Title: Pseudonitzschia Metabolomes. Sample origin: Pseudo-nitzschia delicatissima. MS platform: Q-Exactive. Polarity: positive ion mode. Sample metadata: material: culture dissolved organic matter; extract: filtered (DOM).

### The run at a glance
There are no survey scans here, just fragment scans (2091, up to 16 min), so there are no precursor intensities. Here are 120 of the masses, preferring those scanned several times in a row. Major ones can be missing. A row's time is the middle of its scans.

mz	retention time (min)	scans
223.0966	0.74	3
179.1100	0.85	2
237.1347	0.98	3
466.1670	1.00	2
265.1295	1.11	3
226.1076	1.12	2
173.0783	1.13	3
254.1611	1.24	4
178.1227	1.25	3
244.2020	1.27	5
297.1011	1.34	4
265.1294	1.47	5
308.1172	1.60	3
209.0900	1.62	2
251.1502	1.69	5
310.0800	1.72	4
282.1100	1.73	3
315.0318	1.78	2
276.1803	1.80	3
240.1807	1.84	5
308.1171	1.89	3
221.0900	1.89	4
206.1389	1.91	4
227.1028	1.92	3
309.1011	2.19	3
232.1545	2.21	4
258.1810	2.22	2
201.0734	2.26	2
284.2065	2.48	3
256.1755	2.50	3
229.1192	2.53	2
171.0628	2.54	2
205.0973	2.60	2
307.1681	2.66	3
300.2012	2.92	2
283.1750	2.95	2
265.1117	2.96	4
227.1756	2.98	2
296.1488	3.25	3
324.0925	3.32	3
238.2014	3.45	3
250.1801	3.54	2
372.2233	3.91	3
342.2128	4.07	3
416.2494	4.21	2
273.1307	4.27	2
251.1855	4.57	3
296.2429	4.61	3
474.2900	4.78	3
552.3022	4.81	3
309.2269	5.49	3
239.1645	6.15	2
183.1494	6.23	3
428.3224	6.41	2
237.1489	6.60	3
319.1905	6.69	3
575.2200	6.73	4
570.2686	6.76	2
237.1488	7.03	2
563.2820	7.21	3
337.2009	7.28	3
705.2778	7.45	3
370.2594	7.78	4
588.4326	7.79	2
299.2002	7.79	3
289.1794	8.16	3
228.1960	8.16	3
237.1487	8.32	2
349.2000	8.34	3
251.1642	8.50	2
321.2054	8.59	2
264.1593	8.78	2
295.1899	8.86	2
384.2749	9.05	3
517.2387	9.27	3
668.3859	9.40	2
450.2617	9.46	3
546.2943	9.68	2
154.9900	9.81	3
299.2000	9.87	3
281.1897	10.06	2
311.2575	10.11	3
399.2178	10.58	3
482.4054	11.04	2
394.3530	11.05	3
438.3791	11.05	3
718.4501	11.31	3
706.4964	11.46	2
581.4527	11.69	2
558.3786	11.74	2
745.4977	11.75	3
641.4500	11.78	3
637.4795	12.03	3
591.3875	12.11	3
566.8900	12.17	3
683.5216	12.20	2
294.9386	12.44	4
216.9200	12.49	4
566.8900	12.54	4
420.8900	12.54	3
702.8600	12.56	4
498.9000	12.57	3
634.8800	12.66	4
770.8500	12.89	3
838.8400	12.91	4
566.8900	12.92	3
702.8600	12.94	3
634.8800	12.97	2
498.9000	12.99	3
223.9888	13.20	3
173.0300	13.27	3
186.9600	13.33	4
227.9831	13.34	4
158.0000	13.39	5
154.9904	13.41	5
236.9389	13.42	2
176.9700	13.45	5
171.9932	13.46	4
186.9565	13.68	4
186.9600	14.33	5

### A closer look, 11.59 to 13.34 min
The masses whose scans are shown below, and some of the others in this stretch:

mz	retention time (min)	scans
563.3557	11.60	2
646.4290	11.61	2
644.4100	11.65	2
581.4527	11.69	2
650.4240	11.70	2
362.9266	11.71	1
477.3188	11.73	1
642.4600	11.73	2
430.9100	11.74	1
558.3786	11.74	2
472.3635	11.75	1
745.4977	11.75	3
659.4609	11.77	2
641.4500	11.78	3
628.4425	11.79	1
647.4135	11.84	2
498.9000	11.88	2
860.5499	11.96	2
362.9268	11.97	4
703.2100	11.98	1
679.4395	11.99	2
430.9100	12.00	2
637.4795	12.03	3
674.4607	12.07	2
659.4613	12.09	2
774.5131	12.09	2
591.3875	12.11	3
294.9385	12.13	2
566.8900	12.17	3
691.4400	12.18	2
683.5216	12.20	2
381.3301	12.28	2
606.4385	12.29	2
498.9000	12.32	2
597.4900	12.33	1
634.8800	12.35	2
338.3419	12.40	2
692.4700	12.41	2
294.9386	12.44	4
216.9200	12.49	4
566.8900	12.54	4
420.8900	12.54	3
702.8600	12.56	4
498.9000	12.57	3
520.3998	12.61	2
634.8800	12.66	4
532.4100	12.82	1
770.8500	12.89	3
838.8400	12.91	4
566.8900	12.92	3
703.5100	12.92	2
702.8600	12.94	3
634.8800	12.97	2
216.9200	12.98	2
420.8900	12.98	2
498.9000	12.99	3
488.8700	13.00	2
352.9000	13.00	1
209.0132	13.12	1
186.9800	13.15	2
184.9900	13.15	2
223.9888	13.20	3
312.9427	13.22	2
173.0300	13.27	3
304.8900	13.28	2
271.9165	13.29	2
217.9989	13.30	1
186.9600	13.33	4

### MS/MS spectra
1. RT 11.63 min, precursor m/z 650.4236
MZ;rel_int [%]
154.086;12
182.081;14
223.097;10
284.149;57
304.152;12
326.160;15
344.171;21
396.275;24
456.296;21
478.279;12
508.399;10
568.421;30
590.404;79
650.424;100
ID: C34H61NNaO9+; most likely C34H61NO9 as [M+Na]+. No structure assigned. A better scan would help confirm this. Confidence 0.75.
Peak formulas, by exact mass:
  650.424 C34H61NNaO9+ (precursor)
  590.404 C32H57NNaO7+
  478.279 C24H41NNaO7+
  456.296 C24H42NO7+
  396.275 C22H38NO5+
  344.171 C16H26NO7+
  326.160 C16H24NO6+
  304.152 C15H23NNaO4+
  284.149 C14H22NO5+
  223.097 C12H15O4+
  182.081 C9H12NO3+
  154.086 C8H12NO2+

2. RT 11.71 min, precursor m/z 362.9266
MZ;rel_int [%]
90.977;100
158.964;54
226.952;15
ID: Reads as salt cluster ion. Confidence 0.94.

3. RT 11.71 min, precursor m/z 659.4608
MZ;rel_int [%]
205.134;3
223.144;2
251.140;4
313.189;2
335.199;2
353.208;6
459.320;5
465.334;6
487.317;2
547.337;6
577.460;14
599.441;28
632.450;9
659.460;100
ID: C36H64N2NaO7+; most likely C36H64N2O7 as [M+Na]+. No structure assigned. Confidence 0.90.
Peak formulas, by exact mass:
  659.460 C36H64N2NaO7+ (precursor)
  632.450 C35H63NNaO7+
  599.441 C34H60N2NaO5+
  577.460 C34H61N2O5+
  547.337 C28H48N2NaO7+
  487.317 C26H44N2NaO5+
  459.320 C25H44N2NaO4+
  313.189 C17H26N2NaO2+
  223.144 C12H19N2O2+
  205.134 C12H17N2O+

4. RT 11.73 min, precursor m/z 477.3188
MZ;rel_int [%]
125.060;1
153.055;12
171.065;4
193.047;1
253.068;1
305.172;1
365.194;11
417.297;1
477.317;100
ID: C26H46NaO6+; most likely C26H46O6 as [M+Na]+. No structure assigned. Confidence 0.90.
Peak formulas, by exact mass:
  477.317 C26H46NaO6+ (precursor)
  417.297 C24H42NaO4+
  365.194 C18H30NaO6+
  305.172 C16H26NaO4+
  253.068 C10H14NaO6+
  193.047 C8H10NaO4+
  171.065 C8H11O4+
  153.055 C8H9O3+
  125.060 C7H9O2+

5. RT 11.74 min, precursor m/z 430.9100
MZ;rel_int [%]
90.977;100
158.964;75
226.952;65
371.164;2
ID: Reads as salt cluster ion. Confidence 0.80.

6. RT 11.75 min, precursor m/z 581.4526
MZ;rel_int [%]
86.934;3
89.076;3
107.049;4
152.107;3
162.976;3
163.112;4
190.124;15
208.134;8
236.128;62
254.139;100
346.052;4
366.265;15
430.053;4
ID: Best ion formula, uncertain: C33H61N2O6+. Confidence 0.65.
Peak formulas, by exact mass:
  366.265 C21H36NO4+
  254.139 C13H20NO4+
  236.128 C13H18NO3+
  208.134 C12H18NO2+
  190.124 C12H16NO+
  163.112 C11H15O+

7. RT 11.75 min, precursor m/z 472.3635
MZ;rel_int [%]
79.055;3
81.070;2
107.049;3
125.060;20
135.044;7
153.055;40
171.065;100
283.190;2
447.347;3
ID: Appears at about the same time as scan 4, and together they fit one molecule, C26H46O6, as [M+Na]+ there and [M+NH4]+ here. That would make the ion C26H50NO6+.
Peak formulas, by exact mass:
  171.065 C8H11O4+
  153.055 C8H9O3+
  135.044 C8H7O2+
  125.060 C7H9O2+

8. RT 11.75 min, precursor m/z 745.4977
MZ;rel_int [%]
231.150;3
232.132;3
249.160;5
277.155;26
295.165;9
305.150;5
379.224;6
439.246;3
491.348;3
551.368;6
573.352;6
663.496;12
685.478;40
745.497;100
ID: Best ion formula, uncertain: C40H70N2NaO9+. Confidence 0.72.
Peak formulas, by exact mass:
  745.497 C40H70N2NaO9+ (precursor)
  685.478 C38H66N2NaO7+
  663.496 C38H67N2O7+
  573.352 C30H50N2NaO7+
  305.150 C16H21N2O4+
  295.165 C15H23N2O4+
  277.155 C15H21N2O3+
  249.160 C14H21N2O2+
  231.150 C14H19N2O+

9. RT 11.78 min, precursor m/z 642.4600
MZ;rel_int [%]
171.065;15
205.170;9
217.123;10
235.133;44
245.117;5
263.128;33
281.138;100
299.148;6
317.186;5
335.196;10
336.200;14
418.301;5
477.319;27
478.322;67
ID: Best ion formula, uncertain: C35H64NO9+. Another ion of the same compound would help confirm this. Confidence 0.68.
Peak formulas, by exact mass:
  299.148 C15H23O6+
  281.138 C15H21O5+
  263.128 C15H19O4+
  245.117 C15H17O3+
  235.133 C14H19O3+
  217.123 C14H17O2+
  171.065 C8H11O4+

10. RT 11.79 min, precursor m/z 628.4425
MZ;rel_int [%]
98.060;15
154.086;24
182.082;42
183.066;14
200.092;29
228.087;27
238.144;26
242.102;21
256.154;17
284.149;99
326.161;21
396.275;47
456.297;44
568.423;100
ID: C34H62NO9+; most likely C34H61NO9 as [M+H]+. No structure assigned. Another ion of the same compound would help confirm this. Confidence 0.78.
Peak formulas, by exact mass:
  568.423 C32H58NO7+
  456.297 C24H42NO7+
  396.275 C22H38NO5+
  326.161 C16H24NO6+
  284.149 C14H22NO5+
  256.154 C13H22NO4+
  242.102 C11H16NO5+
  238.144 C13H20NO3+
  228.087 C10H14NO5+
  200.092 C9H14NO4+
  183.066 C9H11O4+
  182.082 C9H12NO3+
  154.086 C8H12NO2+
  98.060 C5H8NO+

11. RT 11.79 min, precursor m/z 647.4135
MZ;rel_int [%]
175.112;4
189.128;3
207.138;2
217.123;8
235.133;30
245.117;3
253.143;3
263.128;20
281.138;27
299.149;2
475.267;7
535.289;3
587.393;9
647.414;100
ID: Best ion formula, uncertain: C35H60NaO9+. Confidence 0.76.
Peak formulas, by exact mass:
  647.414 C35H60NaO9+ (precursor)
  587.393 C33H56NaO7+
  535.289 C27H44NaO9+
  475.267 C25H40NaO7+
  299.149 C15H23O6+
  281.138 C15H21O5+
  263.128 C15H19O4+
  253.143 C14H21O4+
  245.117 C15H17O3+
  235.133 C14H19O3+
  217.123 C14H17O2+
  207.138 C13H19O2+
  189.128 C13H17O+
  175.112 C12H15O+

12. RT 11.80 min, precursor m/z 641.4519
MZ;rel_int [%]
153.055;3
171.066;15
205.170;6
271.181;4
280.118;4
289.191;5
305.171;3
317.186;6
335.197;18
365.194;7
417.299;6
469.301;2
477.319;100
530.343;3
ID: Best ion formula, uncertain: C36H62N2NaO6+. Another ion of the same compound would help confirm this. Confidence 0.62.
Peak formulas, by exact mass:
  477.319 C26H46NaO6+
  365.194 C18H30NaO6+
  335.197 C18H27N2O4+
  317.186 C18H25N2O3+
  289.191 C17H25N2O2+
  205.170 C13H21N2+
  171.066 C8H11O4+

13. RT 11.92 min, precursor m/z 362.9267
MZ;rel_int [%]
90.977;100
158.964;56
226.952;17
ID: Reads as salt cluster ion. Confidence 0.94.

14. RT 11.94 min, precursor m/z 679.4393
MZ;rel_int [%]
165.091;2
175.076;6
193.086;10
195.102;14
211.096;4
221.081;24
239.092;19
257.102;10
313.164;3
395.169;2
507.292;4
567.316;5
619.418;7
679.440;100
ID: Best ion formula, uncertain: C36H64NaO10+. Confidence 0.54.
Peak formulas, by exact mass:
  679.440 C36H64NaO10+ (precursor)
  619.418 C34H60NaO8+
  567.316 C28H48NaO10+
  507.292 C26H44NaO8+
  395.169 C18H28NaO8+
  257.102 C12H17O6+
  239.092 C12H15O5+
  221.081 C12H13O4+
  211.096 C11H15O4+
  195.102 C11H15O3+
  193.086 C11H13O3+
  175.076 C11H11O2+
  165.091 C10H13O2+

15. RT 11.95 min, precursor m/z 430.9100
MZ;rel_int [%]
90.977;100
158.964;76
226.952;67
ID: Reads as salt cluster ion. Confidence 0.80.

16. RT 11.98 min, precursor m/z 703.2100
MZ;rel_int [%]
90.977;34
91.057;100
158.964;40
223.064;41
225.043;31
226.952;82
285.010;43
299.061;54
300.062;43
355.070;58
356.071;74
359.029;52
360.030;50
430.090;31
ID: Reads as siloxane background ion. Confidence 0.95.

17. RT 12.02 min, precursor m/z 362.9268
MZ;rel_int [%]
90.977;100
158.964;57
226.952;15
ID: Reads as salt cluster ion. Confidence 0.94.

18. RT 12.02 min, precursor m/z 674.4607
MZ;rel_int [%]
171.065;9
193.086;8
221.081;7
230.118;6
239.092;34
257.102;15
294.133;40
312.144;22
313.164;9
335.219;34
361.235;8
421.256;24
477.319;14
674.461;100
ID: Composition C37H65NNaO8+; not identified further. Another ion of the same compound would help confirm this. Confidence 0.92.
Peak formulas, by exact mass:
  674.461 C37H65NNaO8+ (precursor)
  477.319 C26H46NaO6+
  421.256 C22H38NaO6+
  361.235 C20H34NaO4+
  335.219 C18H32NaO4+
  312.144 C15H22NO6+
  294.133 C15H20NO5+
  257.102 C12H17O6+
  239.092 C12H15O5+
  230.118 C14H16NO2+
  221.081 C12H13O4+
  193.086 C11H13O3+
  171.065 C8H11O4+

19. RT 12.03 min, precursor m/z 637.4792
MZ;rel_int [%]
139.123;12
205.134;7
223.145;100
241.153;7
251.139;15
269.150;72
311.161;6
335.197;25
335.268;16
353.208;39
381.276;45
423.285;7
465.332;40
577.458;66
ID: C36H65N2O7+; most likely C36H64N2O7 as [M+H]+. No structure assigned. Another ion of the same compound would help confirm this. Confidence 0.82.
Peak formulas, by exact mass:
  577.458 C34H61N2O5+
  465.332 C26H45N2O5+
  423.285 C23H39N2O5+
  381.276 C21H37N2O4+
  353.208 C18H29N2O5+
  335.268 C20H35N2O2+
  335.197 C18H27N2O4+
  311.161 C15H23N2O5+
  269.150 C13H21N2O4+
  251.139 C13H19N2O3+
  223.145 C12H19N2O2+
  205.134 C12H17N2O+
  139.123 C8H15N2+

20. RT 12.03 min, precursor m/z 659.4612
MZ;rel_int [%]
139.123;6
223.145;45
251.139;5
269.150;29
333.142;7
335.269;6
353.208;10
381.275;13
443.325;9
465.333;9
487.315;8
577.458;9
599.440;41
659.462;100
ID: Comes out with scan 19, and the two masses fit one molecule, C36H64N2O7, as [M+H]+ there and [M+Na]+ here. That would make the ion C36H64N2NaO7+.
Peak formulas, by exact mass:
  659.462 C36H64N2NaO7+ (precursor)
  599.440 C34H60N2NaO5+
  487.315 C26H44N2NaO5+
  443.325 C25H44N2NaO3+
  335.269 C20H35N2O2+
  333.142 C15H22N2NaO5+
  269.150 C13H21N2O4+
  251.139 C13H19N2O3+
  223.145 C12H19N2O2+
  139.123 C8H15N2+

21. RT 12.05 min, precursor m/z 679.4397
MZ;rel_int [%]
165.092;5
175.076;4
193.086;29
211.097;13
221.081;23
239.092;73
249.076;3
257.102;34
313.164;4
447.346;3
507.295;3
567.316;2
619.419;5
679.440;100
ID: Best ion formula, uncertain: C36H64NaO10+. Confidence 0.54.
Peak formulas, by exact mass:
  679.440 C36H64NaO10+ (precursor)
  619.419 C34H60NaO8+
  507.295 C26H44NaO8+
  313.164 C16H25O6+
  257.102 C12H17O6+
  239.092 C12H15O5+
  221.081 C12H13O4+
  211.097 C11H15O4+
  193.086 C11H13O3+
  175.076 C11H11O2+
  165.092 C10H13O2+

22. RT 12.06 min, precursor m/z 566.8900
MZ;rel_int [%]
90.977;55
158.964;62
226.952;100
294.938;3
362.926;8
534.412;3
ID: Reads as salt cluster ion. Confidence 0.80.

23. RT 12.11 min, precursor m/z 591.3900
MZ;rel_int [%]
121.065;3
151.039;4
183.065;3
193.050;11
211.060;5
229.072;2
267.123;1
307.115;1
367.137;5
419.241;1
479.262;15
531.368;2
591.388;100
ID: C32H56NaO8+; most likely C32H56O8 as [M+Na]+. No structure assigned. A better scan would help confirm this. Confidence 0.76.
Peak formulas, by exact mass:
  591.388 C32H56NaO8+ (precursor)
  479.262 C24H40NaO8+
  419.241 C22H36NaO6+
  367.137 C16H24NaO8+
  307.115 C14H20NaO6+
  267.123 C14H19O5+
  211.060 C10H11O5+
  193.050 C10H9O4+
  183.065 C9H11O4+
  151.039 C8H7O3+
  121.065 C8H9O+

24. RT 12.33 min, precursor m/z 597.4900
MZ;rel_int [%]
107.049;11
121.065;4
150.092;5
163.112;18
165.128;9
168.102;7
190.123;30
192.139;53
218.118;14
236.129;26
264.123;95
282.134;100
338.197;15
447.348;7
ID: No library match. No confident formula. Low-mass fragments fit 165.128 C11H17O+, 163.112 C11H15O+, 150.092 C9H12NO+, 107.049 C7H7O+.

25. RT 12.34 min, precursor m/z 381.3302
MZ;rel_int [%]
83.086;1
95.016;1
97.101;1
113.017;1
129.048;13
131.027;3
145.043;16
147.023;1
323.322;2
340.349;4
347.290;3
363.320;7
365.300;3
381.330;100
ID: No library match. No confident formula. Neutral losses: H2O to 363.320. Low-mass fragments fit 97.101 C7H13+.

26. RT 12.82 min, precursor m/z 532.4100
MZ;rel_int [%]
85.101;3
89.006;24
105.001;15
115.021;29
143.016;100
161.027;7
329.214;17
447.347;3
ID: Likely CCCCCCCCCCCCOC(=O)CCSCCC(=O)OCCCCCCC(O)CCCCC or a close isomer (C30H58O5S, [M+H]+). What was isolated is the M+1 isotope of that ion. Confidence 0.70.

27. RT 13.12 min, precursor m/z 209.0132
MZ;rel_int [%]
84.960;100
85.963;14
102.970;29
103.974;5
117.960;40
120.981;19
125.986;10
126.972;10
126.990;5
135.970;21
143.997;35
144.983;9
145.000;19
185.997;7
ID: Reads as inorganic or metal-containing ion. Confidence 0.80.

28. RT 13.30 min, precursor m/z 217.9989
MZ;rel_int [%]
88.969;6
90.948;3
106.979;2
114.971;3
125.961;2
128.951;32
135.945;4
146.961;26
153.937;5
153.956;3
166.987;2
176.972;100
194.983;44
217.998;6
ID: Reads as inorganic or metal-containing ion. Confidence 0.80.

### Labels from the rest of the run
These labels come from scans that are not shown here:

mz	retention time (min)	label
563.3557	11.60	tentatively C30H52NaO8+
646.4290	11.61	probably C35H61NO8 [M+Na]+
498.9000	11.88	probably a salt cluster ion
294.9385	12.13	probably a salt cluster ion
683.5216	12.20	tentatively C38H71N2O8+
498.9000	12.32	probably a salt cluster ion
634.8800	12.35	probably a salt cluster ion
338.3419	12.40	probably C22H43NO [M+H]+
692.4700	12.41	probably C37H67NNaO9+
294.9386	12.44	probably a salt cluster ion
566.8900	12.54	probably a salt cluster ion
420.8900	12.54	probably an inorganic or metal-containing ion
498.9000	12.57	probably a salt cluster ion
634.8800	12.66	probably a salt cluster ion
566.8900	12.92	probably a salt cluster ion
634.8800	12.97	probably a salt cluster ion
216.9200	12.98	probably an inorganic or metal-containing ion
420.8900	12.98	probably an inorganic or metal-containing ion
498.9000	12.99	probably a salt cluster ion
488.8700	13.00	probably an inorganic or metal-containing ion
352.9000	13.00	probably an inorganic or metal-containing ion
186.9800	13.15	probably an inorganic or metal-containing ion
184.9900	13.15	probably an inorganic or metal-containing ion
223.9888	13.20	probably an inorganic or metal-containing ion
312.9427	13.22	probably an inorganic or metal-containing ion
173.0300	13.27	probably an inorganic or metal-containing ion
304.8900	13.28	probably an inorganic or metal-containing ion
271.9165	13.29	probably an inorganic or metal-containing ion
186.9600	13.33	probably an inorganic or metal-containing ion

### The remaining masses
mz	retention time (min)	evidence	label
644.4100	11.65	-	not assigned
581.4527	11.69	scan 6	tentatively C33H61N2O6+
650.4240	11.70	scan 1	probably C34H61NO9 [M+Na]+
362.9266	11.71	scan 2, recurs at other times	probably a salt cluster ion (perhaps background, or a peak's tail)
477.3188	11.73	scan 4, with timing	probably [M+Na]+ of the molecule that gives 472.3635 (C26H46O6)
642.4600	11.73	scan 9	tentatively C35H64NO9+
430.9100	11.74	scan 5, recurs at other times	probably a salt cluster ion (perhaps background, or a peak's tail)
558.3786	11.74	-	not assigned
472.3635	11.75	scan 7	probably C26H46O6 [M+NH4]+
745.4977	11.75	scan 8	tentatively C40H70N2NaO9+
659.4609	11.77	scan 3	probably C36H64N2O7 [M+Na]+
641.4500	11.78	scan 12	tentatively C36H62N2NaO6+
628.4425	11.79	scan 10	probably C34H61NO9 [M+H]+
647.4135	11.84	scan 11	tentatively C35H60NaO9+
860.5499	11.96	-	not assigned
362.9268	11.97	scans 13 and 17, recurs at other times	probably a salt cluster ion (perhaps background, or a peak's tail)
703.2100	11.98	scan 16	probably a siloxane background ion
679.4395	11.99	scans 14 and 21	tentatively C36H64NaO10+
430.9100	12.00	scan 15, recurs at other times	probably a salt cluster ion (perhaps background, or a peak's tail)
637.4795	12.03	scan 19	probably C36H64N2O7 [M+H]+
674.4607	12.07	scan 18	probably C37H65NNaO8+
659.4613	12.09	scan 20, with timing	probably [M+Na]+ of the molecule that gives 637.4795 (C36H64N2O7)
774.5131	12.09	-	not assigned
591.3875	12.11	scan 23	probably C32H56O8 [M+Na]+
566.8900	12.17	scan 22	probably a salt cluster ion
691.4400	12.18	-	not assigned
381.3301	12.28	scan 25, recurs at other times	not assigned (perhaps background, or a peak's tail)
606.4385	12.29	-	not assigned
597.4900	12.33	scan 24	not assigned
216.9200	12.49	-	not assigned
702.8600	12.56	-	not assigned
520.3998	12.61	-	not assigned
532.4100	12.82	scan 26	perhaps an isotope peak of C30H59O5S+
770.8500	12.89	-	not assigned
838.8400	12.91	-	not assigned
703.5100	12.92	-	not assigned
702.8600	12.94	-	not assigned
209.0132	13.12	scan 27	probably an inorganic or metal-containing ion
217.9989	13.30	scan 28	probably an inorganic or metal-containing ion

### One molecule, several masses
- At 11.75 min, 2 masses probably come from one molecule, C26H46O6: 472.3635 [M+NH4]+ and 477.3188 [M+Na]+.
- At 12.03 min, 2 masses probably come from one molecule, C36H64N2O7: 637.4795 [M+H]+ and 659.4613 [M+Na]+.